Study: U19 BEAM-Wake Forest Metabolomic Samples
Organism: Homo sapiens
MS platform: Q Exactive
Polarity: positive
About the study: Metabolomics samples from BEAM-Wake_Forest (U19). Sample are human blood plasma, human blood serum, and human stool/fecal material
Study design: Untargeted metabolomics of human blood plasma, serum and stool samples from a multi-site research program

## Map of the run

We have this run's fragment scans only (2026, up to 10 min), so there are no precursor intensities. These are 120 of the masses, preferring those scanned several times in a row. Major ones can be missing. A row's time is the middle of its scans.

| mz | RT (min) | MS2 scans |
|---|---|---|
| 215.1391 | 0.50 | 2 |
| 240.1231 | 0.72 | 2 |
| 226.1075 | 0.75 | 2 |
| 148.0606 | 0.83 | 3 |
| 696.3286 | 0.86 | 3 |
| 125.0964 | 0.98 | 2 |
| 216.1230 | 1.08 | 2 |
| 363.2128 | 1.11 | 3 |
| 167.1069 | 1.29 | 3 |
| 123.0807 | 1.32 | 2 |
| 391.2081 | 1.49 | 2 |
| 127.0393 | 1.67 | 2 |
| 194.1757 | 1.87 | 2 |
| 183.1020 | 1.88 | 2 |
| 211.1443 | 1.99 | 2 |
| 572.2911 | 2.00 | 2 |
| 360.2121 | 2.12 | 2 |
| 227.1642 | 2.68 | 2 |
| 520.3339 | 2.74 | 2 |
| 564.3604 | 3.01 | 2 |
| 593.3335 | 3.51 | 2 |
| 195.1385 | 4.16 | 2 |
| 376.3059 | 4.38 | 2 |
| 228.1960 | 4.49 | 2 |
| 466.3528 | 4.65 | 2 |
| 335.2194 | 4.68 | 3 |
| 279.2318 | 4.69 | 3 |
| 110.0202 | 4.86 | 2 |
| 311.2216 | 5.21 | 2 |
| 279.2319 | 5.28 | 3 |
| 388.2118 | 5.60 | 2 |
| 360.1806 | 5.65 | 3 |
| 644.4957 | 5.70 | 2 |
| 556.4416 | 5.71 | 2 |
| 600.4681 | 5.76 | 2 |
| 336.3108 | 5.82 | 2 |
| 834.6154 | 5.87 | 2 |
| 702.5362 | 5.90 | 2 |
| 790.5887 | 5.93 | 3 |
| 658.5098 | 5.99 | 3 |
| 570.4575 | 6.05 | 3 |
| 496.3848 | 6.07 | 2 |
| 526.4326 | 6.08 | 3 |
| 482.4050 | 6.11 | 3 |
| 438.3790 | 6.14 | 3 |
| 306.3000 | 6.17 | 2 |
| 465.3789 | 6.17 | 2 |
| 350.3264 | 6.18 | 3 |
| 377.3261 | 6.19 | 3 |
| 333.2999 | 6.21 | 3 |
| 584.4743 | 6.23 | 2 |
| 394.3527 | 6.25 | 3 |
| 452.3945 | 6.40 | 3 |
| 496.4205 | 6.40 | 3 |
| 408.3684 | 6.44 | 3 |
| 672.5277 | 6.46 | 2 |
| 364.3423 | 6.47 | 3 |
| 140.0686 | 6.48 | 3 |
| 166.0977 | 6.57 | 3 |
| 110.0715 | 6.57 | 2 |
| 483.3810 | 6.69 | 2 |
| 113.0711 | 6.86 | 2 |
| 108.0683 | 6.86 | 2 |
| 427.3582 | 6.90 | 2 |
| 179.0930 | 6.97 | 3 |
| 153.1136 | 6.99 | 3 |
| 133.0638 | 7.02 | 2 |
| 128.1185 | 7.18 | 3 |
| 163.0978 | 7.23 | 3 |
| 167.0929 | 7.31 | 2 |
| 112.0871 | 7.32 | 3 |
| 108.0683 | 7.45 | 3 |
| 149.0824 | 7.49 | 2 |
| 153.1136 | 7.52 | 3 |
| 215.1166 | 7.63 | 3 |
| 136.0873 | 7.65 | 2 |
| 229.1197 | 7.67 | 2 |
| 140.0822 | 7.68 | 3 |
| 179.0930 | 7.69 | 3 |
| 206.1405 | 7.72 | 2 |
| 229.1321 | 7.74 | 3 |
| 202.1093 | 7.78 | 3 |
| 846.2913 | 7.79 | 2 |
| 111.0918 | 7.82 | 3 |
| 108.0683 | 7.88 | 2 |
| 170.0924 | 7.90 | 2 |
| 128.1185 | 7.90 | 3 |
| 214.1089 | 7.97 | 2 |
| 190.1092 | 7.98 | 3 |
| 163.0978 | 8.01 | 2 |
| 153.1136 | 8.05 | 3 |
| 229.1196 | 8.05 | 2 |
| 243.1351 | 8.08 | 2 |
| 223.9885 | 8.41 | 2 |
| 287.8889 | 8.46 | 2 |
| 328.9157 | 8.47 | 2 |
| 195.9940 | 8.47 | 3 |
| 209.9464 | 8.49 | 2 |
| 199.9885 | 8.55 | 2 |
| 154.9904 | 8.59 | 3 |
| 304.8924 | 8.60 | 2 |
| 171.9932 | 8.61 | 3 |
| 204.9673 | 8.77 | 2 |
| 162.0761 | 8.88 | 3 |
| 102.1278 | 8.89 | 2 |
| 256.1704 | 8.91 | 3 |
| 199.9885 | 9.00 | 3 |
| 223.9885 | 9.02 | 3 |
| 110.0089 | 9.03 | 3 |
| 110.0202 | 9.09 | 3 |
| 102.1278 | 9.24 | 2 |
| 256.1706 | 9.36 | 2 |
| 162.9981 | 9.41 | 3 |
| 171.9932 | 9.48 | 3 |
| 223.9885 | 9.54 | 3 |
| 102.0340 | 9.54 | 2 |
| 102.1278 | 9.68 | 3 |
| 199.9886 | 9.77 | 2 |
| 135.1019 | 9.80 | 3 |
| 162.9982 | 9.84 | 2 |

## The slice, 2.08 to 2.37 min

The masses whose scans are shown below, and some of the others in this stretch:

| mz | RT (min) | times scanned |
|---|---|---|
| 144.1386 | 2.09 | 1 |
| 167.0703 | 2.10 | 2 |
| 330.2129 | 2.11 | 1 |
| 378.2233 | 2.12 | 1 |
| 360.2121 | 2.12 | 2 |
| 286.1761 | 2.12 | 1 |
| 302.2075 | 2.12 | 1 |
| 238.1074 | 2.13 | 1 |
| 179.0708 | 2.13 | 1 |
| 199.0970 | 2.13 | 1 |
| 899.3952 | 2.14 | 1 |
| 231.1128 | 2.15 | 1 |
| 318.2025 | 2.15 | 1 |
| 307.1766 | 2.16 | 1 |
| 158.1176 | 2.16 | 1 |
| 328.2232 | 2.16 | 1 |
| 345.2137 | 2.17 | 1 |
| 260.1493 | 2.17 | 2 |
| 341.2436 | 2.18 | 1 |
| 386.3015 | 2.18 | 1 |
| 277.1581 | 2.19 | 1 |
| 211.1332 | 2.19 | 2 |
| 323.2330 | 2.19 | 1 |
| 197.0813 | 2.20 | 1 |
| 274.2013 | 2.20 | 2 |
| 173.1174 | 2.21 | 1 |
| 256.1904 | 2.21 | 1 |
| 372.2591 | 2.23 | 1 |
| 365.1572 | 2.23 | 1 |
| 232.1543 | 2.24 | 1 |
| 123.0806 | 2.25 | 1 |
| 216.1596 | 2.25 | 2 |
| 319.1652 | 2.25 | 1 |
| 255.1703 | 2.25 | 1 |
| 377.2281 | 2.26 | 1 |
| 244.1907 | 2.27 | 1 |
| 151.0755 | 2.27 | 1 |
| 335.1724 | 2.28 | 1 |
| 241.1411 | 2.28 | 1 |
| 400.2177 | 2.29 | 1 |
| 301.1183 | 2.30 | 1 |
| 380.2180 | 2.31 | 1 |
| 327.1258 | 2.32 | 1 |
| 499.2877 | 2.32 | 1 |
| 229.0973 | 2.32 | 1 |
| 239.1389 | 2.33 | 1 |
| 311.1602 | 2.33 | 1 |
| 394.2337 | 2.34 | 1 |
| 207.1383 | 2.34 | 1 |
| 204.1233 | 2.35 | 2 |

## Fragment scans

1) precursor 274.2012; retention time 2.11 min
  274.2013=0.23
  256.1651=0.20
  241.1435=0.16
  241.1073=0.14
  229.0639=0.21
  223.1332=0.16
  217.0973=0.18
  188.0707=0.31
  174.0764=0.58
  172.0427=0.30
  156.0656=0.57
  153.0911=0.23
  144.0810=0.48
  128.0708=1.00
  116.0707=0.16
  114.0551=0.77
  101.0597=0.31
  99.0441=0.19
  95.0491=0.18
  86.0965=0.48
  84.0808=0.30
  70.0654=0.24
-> Ion C14H28NO4+, likely [M+H]+ of C14H27NO4; structure open.
Fragment ions:
274.2013 precursor
174.0764 C7H12NO4+
144.0810 C10H10N+
128.0708 C6H10NO2+
116.0707 C5H10NO2+
114.0551 C5H8NO2+
101.0597 C5H9O2+
99.0441 C5H7O2+
95.0491 C6H7O+
86.0965 C5H12N+
84.0808 C5H10N+
70.0654 C4H8N+

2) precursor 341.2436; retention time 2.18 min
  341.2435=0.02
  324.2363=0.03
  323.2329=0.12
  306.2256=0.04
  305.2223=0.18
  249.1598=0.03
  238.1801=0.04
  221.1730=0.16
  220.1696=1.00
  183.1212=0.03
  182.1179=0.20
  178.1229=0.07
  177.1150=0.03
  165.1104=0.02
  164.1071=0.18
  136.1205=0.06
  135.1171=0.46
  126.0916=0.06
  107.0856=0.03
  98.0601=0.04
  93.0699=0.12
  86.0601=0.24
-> Composition C18H33N2O4+; not identified further.
Fragment ions:
341.2435 precursor
323.2329 C18H31N2O3+ (H2O lost)
305.2223 C18H29N2O2+ (2 H2O lost)
238.1801 C14H24NO2+
220.1696 C14H22NO+
182.1179 C10H16NO2+
178.1229 C11H16NO+
164.1071 C10H14NO+
135.1171 C10H15+
126.0916 C7H12NO+
98.0601 C5H8NO+
93.0699 C7H9+
86.0601 C4H8NO+

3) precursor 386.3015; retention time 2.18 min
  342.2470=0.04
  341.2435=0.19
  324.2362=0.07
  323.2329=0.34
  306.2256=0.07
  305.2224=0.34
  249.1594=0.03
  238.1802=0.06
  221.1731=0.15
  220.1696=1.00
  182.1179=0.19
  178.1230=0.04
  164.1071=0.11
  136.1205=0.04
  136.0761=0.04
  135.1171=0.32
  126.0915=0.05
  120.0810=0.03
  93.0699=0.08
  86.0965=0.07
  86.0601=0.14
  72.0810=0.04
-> Precursor loses C2H7N to 341.2435. By mass alone: 164.1071 C10H14NO+, 135.1171 C10H15+, 126.0915 C7H12NO+, 93.0699 C7H9+, 86.0965 C5H12N+, 86.0601 C4H8NO+. Ranked ion formulas (unconfirmed): C20H40N3O4+, score 0.13. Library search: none.

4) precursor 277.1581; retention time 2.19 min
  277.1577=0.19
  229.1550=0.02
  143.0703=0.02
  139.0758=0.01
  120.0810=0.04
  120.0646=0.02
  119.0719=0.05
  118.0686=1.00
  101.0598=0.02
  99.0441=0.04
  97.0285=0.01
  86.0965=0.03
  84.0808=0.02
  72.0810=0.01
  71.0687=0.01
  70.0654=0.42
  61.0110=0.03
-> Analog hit: Met-Leu | CSCCC(N)C(=O)NC(CC(C)C)C(=O)O | [M+H]+ | delta +14.0157 | +CH2. So [M+H]+ of C12H24N2O3S. Most simply one more CH2 (methylated form or homolog), position undetermined. Treat the relationship as a lead only.
Fragment ions:
277.1577 precursor
229.1550 C11H21N2O3+ (CH4S lost)
120.0810 C8H10N+
118.0686 C5H12NS+
86.0965 C5H12N+
84.0808 C5H10N+
70.0654 C4H8N+
61.0110 C2H5S+

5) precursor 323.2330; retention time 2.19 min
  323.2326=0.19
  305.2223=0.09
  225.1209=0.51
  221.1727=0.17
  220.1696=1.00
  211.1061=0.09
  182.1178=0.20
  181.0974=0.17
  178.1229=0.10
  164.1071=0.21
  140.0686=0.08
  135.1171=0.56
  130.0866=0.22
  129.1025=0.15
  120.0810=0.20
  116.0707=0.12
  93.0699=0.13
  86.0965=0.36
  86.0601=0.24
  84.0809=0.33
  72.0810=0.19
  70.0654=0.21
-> Ion C18H31N2O3+, likely [M+H]+ of C18H30N2O3; structure open.
Fragment ions:
323.2326 precursor
305.2223 C18H29N2O2+ (H2O lost)
220.1696 C14H22NO+
182.1178 C10H16NO2+
181.0974 C9H13N2O2+
178.1229 C11H16NO+
164.1071 C10H14NO+
135.1171 C10H15+
130.0866 C6H12NO2+
129.1025 C6H13N2O+
120.0810 C8H10N+
116.0707 C5H10NO2+
93.0699 C7H9+
86.0965 C5H12N+
86.0601 C4H8NO+
84.0809 C5H10N+
72.0810 C4H10N+
70.0654 C4H8N+

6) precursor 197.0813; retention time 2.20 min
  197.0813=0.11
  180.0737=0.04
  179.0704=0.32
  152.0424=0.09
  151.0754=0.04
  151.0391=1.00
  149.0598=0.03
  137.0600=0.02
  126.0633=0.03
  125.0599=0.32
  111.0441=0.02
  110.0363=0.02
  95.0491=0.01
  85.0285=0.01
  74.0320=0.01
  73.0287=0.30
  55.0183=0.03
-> [M+H]+ of C10H12O4; best candidate, uncertain: beta-Hydroxypropiovanillone, COc1cc(C(=O)CCO)ccc1O. Likely class: Organooxygen compounds.
Fragment ions:
197.0813 precursor
179.0704 C10H11O3+ (H2O lost)
151.0754 C9H11O2+ (CH2O2 lost)
151.0391 C8H7O3+ (C2H6O lost)
125.0599 C7H9O2+ (C3H4O2 lost)
73.0287 C3H5O2+
Candidates for C10H12O4 [M+H]+, with the chance of each:
beta-Hydroxypropiovanillone, COc1cc(C(=O)CCO)ccc1O, p=57%
3-hydroxy-1-(3-hydroxy-4-methoxyphenyl)propan-1-one, COc1ccc(C(=O)CCO)cc1O, p=3%
not listed, p=40%

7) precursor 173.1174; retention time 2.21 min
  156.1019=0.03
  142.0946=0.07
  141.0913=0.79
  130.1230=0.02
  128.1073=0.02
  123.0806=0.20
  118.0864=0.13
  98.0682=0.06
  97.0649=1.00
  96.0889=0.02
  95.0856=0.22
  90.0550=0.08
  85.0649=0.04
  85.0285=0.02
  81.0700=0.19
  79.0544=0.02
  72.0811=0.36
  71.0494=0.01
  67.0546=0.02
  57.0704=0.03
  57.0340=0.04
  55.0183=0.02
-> Ion C9H17O3+, likely [M+H]+ of C9H16O3; structure open.
Fragment ions:
141.0913 C8H13O2+ (CH4O lost)
123.0806 C8H11O+
97.0649 C6H9O+ (C3H8O2 lost)
95.0856 C7H11+ (C2H6O3 lost)
85.0649 C5H9O+ (C4H8O2 lost)
81.0700 C6H9+ (C3H8O3 lost)
Candidates for C9H16O3 [M+H]+, with the chance of each:
methyl 3-(oxan-3-yl)propanoate, COC(=O)CCC1CCCOC1, p=11%
not listed, p=89%

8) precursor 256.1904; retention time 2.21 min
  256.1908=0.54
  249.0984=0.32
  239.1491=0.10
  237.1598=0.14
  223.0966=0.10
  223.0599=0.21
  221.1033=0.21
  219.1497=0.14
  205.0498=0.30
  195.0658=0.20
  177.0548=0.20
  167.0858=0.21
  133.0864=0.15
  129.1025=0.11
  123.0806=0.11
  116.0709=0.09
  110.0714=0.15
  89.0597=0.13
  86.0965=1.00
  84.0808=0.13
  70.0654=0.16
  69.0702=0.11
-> Tentative composition C14H26NO3+.

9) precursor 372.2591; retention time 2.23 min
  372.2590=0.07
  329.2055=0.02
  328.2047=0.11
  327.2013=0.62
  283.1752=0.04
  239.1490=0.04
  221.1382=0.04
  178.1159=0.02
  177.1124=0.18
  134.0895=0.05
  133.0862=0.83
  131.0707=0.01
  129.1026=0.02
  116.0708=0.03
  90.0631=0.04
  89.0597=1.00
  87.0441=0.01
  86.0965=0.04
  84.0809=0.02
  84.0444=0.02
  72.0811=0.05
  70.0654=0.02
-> Ion C16H38NO8+, likely [M+NH4]+ of C16H34O8; structure open. Likely class: Organooxygen compounds.
Fragment ions:
372.2590 precursor
327.2013 C14H31O8+ (C2H7N lost)
239.1490 C10H23O6+
177.1124 C8H17O4+
133.0862 C6H13O3+
89.0597 C4H9O2+

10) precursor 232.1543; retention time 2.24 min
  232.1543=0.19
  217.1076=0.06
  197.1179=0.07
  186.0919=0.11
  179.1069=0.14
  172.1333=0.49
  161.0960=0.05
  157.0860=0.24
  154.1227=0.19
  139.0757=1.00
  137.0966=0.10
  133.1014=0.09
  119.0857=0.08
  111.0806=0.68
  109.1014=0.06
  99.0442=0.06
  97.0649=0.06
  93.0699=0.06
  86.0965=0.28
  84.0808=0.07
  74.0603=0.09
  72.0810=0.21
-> Composition C11H22NO4+; not identified further.
Fragment ions:
232.1543 precursor
197.1179 C11H17O3+ (H2O + NH3 lost)
179.1069 C11H15O2+ (2 H2O + NH3 lost)
172.1333 C9H18NO2+ (C2H4O2 lost)
161.0960 C11H13O+
157.0860 C8H13O3+ (C3H9NO lost)
154.1227 C9H16NO+ (C2H6O3 lost)
139.0757 C8H11O2+
137.0966 C9H13O+
133.1014 C10H13+
119.0857 C9H11+
111.0806 C7H11O+
109.1014 C8H13+
99.0442 C5H7O2+
97.0649 C6H9O+
93.0699 C7H9+

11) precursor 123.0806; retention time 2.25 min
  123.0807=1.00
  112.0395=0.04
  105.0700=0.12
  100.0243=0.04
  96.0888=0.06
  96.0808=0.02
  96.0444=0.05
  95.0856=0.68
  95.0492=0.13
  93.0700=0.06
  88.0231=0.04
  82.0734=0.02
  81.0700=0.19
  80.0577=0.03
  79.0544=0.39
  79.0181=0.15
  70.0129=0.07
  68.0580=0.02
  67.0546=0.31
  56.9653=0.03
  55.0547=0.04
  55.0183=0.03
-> Composition C8H11O+; not identified further.
Fragment ions:
123.0807 precursor
105.0700 C8H9+ (H2O lost)
95.0856 C7H11+ (CO lost)
95.0492 C6H7O+ (C2H4 lost)
93.0700 C7H9+ (CH2O lost)
81.0700 C6H9+ (C2H2O lost)
79.0544 C6H7+ (C2H4O lost)
79.0181 C5H3O+ (C3H8 lost)
67.0546 C5H7+ (C3H4O lost)
55.0547 C4H7+ (C4H4O lost)

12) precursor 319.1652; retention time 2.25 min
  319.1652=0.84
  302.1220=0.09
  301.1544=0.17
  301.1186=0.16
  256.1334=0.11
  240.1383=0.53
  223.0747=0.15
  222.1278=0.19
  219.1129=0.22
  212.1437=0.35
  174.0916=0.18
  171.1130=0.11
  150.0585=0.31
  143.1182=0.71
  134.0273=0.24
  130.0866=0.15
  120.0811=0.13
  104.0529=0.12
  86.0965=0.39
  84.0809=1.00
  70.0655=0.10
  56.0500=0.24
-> Ion C17H23N2O4+, likely [M+H]+ of C17H22N2O4; structure open.
Fragment ions:
319.1652 precursor
301.1544 C17H21N2O3+ (H2O lost)
256.1334 C16H18NO2+ (CH5NO2 lost)
240.1383 C16H18NO+ (CH5NO3 lost)
222.1278 C16H16N+
219.1129 C12H15N2O2+
212.1437 C15H18N+
174.0916 C11H12NO+
171.1130 C8H15N2O2+
143.1182 C7H15N2O+
130.0866 C6H12NO2+
120.0811 C8H10N+
86.0965 C5H12N+
84.0809 C5H10N+
70.0655 C4H8N+
56.0500 C3H6N+

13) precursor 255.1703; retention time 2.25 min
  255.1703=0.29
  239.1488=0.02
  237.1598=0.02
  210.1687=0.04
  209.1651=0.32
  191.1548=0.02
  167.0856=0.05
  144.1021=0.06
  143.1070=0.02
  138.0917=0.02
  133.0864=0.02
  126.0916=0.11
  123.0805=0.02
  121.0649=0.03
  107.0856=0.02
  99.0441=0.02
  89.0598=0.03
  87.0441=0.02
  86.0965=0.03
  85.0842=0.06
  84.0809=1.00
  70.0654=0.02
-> Ion C13H23N2O3+, likely [M+H]+ of C13H22N2O3; structure open. Likely class: Carboxylic acids and derivatives.
Fragment ions:
255.1703 precursor
209.1651 C12H21N2O+ (CH2O2 lost)
144.1021 C7H14NO2+
126.0916 C7H12NO+
84.0809 C5H10N+
Candidates for C13H22N2O3 [M+H]+, with the chance of each:
1-(piperidine-2-carbonylamino)cyclohexane-1-carboxylic acid, O=C(NC1(C(=O)O)CCCCC1)C1CCCCN1, p=44%
2-amino-6-(3-cyclobut-2-en-1-ylpropanoylamino)hexanoic acid, NC(CCCCNC(=O)CCC1C=CC1)C(=O)O, p=6%
1-(piperidine-2-carbonyl)azepane-2-carboxylic acid, O=C(O)C1CCCCCN1C(=O)C1CCCCN1, p=3%
not listed, p=47%

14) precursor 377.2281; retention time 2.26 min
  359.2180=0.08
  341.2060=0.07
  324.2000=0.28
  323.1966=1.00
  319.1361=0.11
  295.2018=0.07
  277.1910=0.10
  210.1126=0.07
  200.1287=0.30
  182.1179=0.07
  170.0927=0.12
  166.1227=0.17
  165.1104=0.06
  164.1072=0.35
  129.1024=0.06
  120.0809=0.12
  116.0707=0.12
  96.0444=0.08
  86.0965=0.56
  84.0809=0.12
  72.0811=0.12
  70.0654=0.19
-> Ion C17H33N2O7+, likely [M+H]+ of C17H32N2O7; structure open.
Fragment ions:
359.2180 C17H31N2O6+ (H2O lost)
323.1966 C17H27N2O4+ (3 H2O lost)
295.2018 C16H27N2O3+
277.1910 C16H25N2O2+
200.1287 C10H18NO3+
182.1179 C10H16NO2+
166.1227 C10H16NO+
164.1072 C10H14NO+
129.1024 C6H13N2O+
120.0809 C8H10N+
116.0707 C5H10NO2+
96.0444 C5H6NO+
86.0965 C5H12N+
84.0809 C5H10N+
72.0811 C4H10N+
70.0654 C4H8N+

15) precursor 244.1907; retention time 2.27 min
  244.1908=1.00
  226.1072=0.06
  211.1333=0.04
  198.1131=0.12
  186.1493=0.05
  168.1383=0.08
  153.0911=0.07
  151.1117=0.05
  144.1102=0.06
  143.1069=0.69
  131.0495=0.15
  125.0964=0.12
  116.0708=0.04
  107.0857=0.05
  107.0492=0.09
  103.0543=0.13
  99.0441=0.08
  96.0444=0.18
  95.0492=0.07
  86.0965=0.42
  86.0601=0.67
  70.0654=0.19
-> Ion C13H26NO3+, likely [M+H]+ of C13H25NO3; structure open. Likely class: Carboxylic acids and derivatives.
Fragment ions:
244.1908 precursor
186.1493 C10H20NO2+ (C3H6O lost)
168.1383 C10H18NO+ (C3H8O2 lost)
151.1117 C10H15O+
143.1069 C8H15O2+
125.0964 C8H13O+
116.0708 C5H10NO2+
107.0857 C8H11+
107.0492 C7H7O+
103.0543 C8H7+
99.0441 C5H7O2+
96.0444 C5H6NO+
95.0492 C6H7O+
86.0965 C5H12N+
86.0601 C4H8NO+
70.0654 C4H8N+

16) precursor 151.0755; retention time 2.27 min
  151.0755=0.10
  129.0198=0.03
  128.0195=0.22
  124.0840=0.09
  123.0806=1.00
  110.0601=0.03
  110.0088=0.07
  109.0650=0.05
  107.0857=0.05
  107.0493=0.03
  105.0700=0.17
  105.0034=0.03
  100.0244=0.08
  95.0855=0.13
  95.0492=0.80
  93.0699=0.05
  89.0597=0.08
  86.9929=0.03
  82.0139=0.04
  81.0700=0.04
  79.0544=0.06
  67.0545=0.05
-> Composition C9H11O2+; not identified further.
Fragment ions:
151.0755 precursor
123.0806 C8H11O+ (CO lost)
109.0650 C7H9O+ (C2H2O lost)
107.0857 C8H11+ (CO2 lost)
105.0700 C8H9+ (CH2O2 lost)
95.0855 C7H11+ (C2O2 lost)
95.0492 C6H7O+ (C3H4O lost)
93.0699 C7H9+ (C2H2O2 lost)
81.0700 C6H9+ (C3H2O2 lost)
79.0544 C6H7+ (C3H4O2 lost)
67.0545 C5H7+ (C4H4O2 lost)

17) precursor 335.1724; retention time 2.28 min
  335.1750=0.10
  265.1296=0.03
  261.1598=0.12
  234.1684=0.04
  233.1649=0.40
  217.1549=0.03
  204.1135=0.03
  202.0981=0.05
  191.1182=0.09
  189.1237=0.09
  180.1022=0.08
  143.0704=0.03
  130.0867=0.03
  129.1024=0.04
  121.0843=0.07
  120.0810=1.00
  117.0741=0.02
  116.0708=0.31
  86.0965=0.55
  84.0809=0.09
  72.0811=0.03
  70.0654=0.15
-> Ranked ion formulas (unconfirmed): C16H23N4O4+, score 0.53. If right, neutral C16H22N4O4, [M+H]+. Under C16H23N4O4+: fragment formulas: 261.1598 C15H21N2O2+, 233.1649 C14H21N2O+, 202.0981 C11H12N3O+, 191.1182 C11H15N2O+, 189.1237 C8H17N2O3+, 180.1022 C10H14NO2+, 129.1024 C6H13N2O+, 120.0810 C8H10N+, 116.0708 C5H10NO2+, 86.0965 C5H12N+, 84.0809 C5H10N+, 70.0654 C4H8N+. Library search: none.

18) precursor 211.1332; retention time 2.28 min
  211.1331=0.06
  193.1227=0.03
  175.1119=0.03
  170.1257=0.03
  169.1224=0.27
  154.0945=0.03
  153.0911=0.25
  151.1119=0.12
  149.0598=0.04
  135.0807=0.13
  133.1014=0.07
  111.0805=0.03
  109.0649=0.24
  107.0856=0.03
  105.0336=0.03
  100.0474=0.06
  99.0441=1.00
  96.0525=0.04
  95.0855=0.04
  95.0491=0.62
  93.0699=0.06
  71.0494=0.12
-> Composition C12H19O3+; not identified further.
Fragment ions:
211.1331 precursor
169.1224 C10H17O2+ (C2H2O lost)
153.0911 C9H13O2+ (C3H6O lost)
151.1119 C10H15O+ (C2H4O2 lost)
149.0598 C9H9O2+
135.0807 C9H11O+ (C3H8O2 lost)
133.1014 C10H13+ (C2H6O3 lost)
109.0649 C7H9O+
99.0441 C5H7O2+
95.0855 C7H11+
95.0491 C6H7O+
93.0699 C7H9+
71.0494 C4H7O+

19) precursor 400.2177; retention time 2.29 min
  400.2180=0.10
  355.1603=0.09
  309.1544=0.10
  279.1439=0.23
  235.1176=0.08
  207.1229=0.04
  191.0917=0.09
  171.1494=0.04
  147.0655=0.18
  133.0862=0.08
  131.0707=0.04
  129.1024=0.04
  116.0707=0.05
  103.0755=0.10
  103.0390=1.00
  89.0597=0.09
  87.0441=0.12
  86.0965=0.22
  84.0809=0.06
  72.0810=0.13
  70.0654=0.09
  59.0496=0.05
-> Tentative composition C16H34NO10+.
Fragment ions:
400.2180 precursor
355.1603 C14H27O10+ (C2H7N lost)
309.1544 C13H25O8+ (C3H9NO2 lost)
279.1439 C12H23O7+
235.1176 C10H19O6+
207.1229 C9H19O5+
191.0917 C8H15O5+
147.0655 C6H11O4+
133.0862 C6H13O3+
131.0707 C6H11O3+
103.0755 C5H11O2+
103.0390 C4H7O3+
89.0597 C4H9O2+
87.0441 C4H7O2+
59.0496 C3H7O+

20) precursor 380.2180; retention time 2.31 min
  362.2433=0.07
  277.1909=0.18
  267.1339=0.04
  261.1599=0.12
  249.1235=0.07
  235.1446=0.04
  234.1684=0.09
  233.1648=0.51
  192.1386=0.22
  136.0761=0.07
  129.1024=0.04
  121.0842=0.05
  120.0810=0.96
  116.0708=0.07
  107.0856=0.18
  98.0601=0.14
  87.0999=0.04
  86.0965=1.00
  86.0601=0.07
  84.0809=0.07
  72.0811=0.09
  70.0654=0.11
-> Ion C19H30N3O5+, likely [M+H]+ of C19H29N3O5; structure open. Likely class: Polypeptides.
Fragment ions:
277.1909 C16H25N2O2+
261.1599 C15H21N2O2+
249.1235 C13H17N2O3+
233.1648 C14H21N2O+
192.1386 C12H18NO+
136.0761 C8H10NO+
129.1024 C6H13N2O+
120.0810 C8H10N+
116.0708 C5H10NO2+
107.0856 C8H11+
98.0601 C5H8NO+
86.0965 C5H12N+
86.0601 C4H8NO+
84.0809 C5H10N+
72.0811 C4H10N+
70.0654 C4H8N+
Candidates for C19H29N3O5 [M+H]+, with the chance of each:
Ile-Phe-Thr, CCC(C)C(N)C(=O)NC(Cc1ccccc1)C(=O)NC(C(=O)O)C(C)O, p=22%
Leu-Phe-Thr, CC(C)CC(N)C(=O)NC(Cc1ccccc1)C(=O)NC(C(=O)O)C(C)O, p=19%
not listed, p=59%

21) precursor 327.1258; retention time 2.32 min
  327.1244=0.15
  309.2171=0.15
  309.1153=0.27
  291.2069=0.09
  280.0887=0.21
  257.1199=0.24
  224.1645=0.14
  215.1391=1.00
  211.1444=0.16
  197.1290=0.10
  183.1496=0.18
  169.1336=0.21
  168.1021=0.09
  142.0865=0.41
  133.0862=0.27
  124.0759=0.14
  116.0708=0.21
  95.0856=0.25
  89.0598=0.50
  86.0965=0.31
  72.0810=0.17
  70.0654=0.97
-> Tentative composition C19H20ClN2O+.

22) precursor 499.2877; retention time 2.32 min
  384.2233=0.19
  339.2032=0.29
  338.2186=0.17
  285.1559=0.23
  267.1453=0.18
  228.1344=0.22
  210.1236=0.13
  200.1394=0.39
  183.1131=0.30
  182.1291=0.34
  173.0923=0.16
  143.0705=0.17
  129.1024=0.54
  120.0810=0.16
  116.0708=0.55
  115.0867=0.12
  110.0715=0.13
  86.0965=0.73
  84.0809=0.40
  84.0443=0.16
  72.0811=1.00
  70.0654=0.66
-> Ion C22H39N6O7+, likely [M+H]+ of C22H38N6O7; structure open.
Fragment ions:
339.2032 C16H27N4O4+
285.1559 C12H21N4O4+
267.1453 C12H19N4O3+
228.1344 C10H18N3O3+
210.1236 C10H16N3O2+
200.1394 C9H18N3O2+
183.1131 C9H15N2O2+
182.1291 C9H16N3O+
173.0923 C7H13N2O3+
143.0705 C7H11O3+
129.1024 C6H13N2O+
120.0810 C8H10N+
116.0708 C5H10NO2+
115.0867 C5H11N2O+
110.0715 C5H8N3+
86.0965 C5H12N+
84.0809 C5H10N+
84.0443 C4H6NO+
72.0811 C4H10N+
70.0654 C4H8N+
Candidates for C22H38N6O7 [M+H]+, with the chance of each:
CC(C)C(NC(=O)C(N)CCC(N)=O)C(=O)NCC(=O)NC(C(=O)N1CCCC1C(=O)O)C(C)C (in silico), p=11%
not listed, p=89%

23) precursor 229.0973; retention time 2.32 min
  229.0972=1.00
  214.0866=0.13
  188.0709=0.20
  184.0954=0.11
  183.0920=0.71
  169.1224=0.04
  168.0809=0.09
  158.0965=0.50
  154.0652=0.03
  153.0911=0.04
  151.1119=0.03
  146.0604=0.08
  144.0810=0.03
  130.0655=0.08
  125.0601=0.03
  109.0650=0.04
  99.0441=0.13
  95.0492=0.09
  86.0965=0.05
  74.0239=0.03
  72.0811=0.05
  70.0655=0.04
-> Composition C13H13N2O2+; not identified further.
Fragment ions:
229.0972 precursor
188.0709 C11H10NO2+ (C2H3N lost)
183.0920 C12H11N2+ (CH2O2 lost)
168.0809 C12H10N+ (CH3NO2 lost)
158.0965 C11H12N+ (C2HNO2 lost)
146.0604 C9H8NO+ (C4H5NO lost)
144.0810 C10H10N+ (C3H3NO2 lost)
130.0655 C9H8N+ (C4H5NO2 lost)
109.0650 C7H9O+
99.0441 C5H7O2+
95.0492 C6H7O+
70.0655 C4H8N+

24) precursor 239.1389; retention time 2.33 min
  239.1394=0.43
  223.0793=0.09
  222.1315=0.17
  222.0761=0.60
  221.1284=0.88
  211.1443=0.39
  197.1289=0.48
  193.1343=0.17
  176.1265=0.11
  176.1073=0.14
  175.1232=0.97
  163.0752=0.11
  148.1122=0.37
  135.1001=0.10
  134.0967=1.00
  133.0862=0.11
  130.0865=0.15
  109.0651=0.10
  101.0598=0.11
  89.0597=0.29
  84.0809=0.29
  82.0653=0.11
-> Ion C12H19N2O3+, likely [M+H]+ of C12H18N2O3; structure open. Likely class: Carboxylic acids and derivatives.
Fragment ions:
239.1394 precursor
221.1284 C12H17N2O2+ (H2O lost)
211.1443 C11H19N2O2+ (CO lost)
197.1289 C10H17N2O2+ (C2H2O lost)
193.1343 C11H17N2O+ (CH2O2 lost)
176.1073 C11H14NO+ (CH5NO2 lost)
175.1232 C11H15N2+ (CH2O2 + H2O lost)
163.0752 C10H11O2+ (C2H8N2O lost)
148.1122 C10H14N+ (C2H5NO3 lost)
134.0967 C9H12N+
130.0865 C6H12NO2+
109.0651 C7H9O+
101.0598 C5H9O2+
84.0809 C5H10N+
82.0653 C5H8N+
Candidates for C12H18N2O3 [M+H]+, with the chance of each:
2-amino-6-(2-formyl-5-methylpyrrol-1-yl)hexanoic acid, Cc1ccc(C=O)n1CCCCC(N)C(=O)O (in silico), p=15%
not listed, p=85%

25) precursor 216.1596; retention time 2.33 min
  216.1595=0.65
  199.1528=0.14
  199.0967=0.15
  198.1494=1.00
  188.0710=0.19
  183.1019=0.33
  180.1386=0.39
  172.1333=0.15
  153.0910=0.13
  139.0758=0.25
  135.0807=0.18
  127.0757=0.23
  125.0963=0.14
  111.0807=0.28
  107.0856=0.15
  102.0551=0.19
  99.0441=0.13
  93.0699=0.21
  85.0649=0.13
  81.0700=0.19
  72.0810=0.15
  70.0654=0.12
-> Ion C11H22NO3+, likely [M+H]+ of C11H21NO3; structure open.
Fragment ions:
216.1595 precursor
198.1494 C11H20NO2+ (H2O lost)
180.1386 C11H18NO+ (2 H2O lost)
172.1333 C9H18NO2+ (C2H4O lost)
153.0910 C9H13O2+
139.0758 C8H11O2+
135.0807 C9H11O+
127.0757 C7H11O2+ (C4H11NO lost)
125.0963 C8H13O+ (C3H9NO2 lost)
111.0807 C7H11O+
107.0856 C8H11+
102.0551 C4H8NO2+
99.0441 C5H7O2+
93.0699 C7H9+
85.0649 C5H9O+
81.0700 C6H9+
72.0810 C4H10N+
70.0654 C4H8N+

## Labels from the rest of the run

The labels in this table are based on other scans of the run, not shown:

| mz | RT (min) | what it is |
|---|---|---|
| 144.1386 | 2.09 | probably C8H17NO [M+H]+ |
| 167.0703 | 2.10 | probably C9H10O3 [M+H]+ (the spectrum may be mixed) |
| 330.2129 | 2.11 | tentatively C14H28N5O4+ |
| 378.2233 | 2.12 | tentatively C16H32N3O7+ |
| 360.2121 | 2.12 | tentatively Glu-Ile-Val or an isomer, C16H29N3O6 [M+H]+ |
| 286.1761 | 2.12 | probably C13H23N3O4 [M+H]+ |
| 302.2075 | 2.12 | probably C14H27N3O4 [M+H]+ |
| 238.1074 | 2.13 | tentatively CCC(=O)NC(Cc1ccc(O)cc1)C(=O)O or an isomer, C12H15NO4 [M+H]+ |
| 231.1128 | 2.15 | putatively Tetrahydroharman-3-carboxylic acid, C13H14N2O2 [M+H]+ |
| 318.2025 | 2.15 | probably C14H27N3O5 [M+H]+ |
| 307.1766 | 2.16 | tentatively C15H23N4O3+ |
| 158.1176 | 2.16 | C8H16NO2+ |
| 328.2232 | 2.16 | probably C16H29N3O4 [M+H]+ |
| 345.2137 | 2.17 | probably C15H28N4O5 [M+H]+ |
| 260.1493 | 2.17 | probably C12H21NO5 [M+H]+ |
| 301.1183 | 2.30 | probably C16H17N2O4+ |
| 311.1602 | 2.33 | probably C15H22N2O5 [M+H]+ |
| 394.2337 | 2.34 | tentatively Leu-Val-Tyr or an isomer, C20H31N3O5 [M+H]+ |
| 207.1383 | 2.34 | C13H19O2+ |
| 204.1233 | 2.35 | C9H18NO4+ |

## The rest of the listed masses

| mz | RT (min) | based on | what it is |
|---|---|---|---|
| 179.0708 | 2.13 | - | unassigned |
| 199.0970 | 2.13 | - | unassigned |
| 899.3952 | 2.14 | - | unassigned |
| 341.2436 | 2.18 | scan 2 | C18H33N2O4+ |
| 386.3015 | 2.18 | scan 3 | unassigned |
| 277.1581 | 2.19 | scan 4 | probably C12H24N2O3S [M+H]+ |
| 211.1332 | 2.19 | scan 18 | C12H19O3+ |
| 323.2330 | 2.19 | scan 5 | probably C18H30N2O3 [M+H]+ |
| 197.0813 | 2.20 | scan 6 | tentatively beta-Hydroxypropiovanillone, C10H12O4 [M+H]+ |
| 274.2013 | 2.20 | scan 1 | probably C14H27NO4 [M+H]+ |
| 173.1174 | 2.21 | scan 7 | probably C9H16O3 [M+H]+ |
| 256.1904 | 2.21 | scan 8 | tentatively C14H26NO3+ |
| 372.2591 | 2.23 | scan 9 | probably C16H34O8 [M+NH4]+ |
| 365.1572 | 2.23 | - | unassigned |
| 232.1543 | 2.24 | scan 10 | C11H22NO4+ |
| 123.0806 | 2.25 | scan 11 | C8H11O+ |
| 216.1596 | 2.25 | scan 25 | probably C11H21NO3 [M+H]+ |
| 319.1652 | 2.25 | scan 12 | probably C17H22N2O4 [M+H]+ |
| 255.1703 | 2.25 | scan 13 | probably C13H22N2O3 [M+H]+ |
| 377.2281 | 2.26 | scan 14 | probably C17H32N2O7 [M+H]+ |
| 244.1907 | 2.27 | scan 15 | probably C13H25NO3 [M+H]+ |
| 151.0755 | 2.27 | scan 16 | C9H11O2+ |
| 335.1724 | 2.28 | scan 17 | unassigned |
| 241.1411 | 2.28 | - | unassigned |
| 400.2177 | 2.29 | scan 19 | tentatively C16H34NO10+ |
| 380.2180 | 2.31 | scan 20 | probably C19H29N3O5 [M+H]+ |
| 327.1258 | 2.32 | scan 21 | tentatively C19H20ClN2O+ |
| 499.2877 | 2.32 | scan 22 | probably C22H38N6O7 [M+H]+ |
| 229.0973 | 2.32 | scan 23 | C13H13N2O2+ |
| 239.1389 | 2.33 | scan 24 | probably C12H18N2O3 [M+H]+ |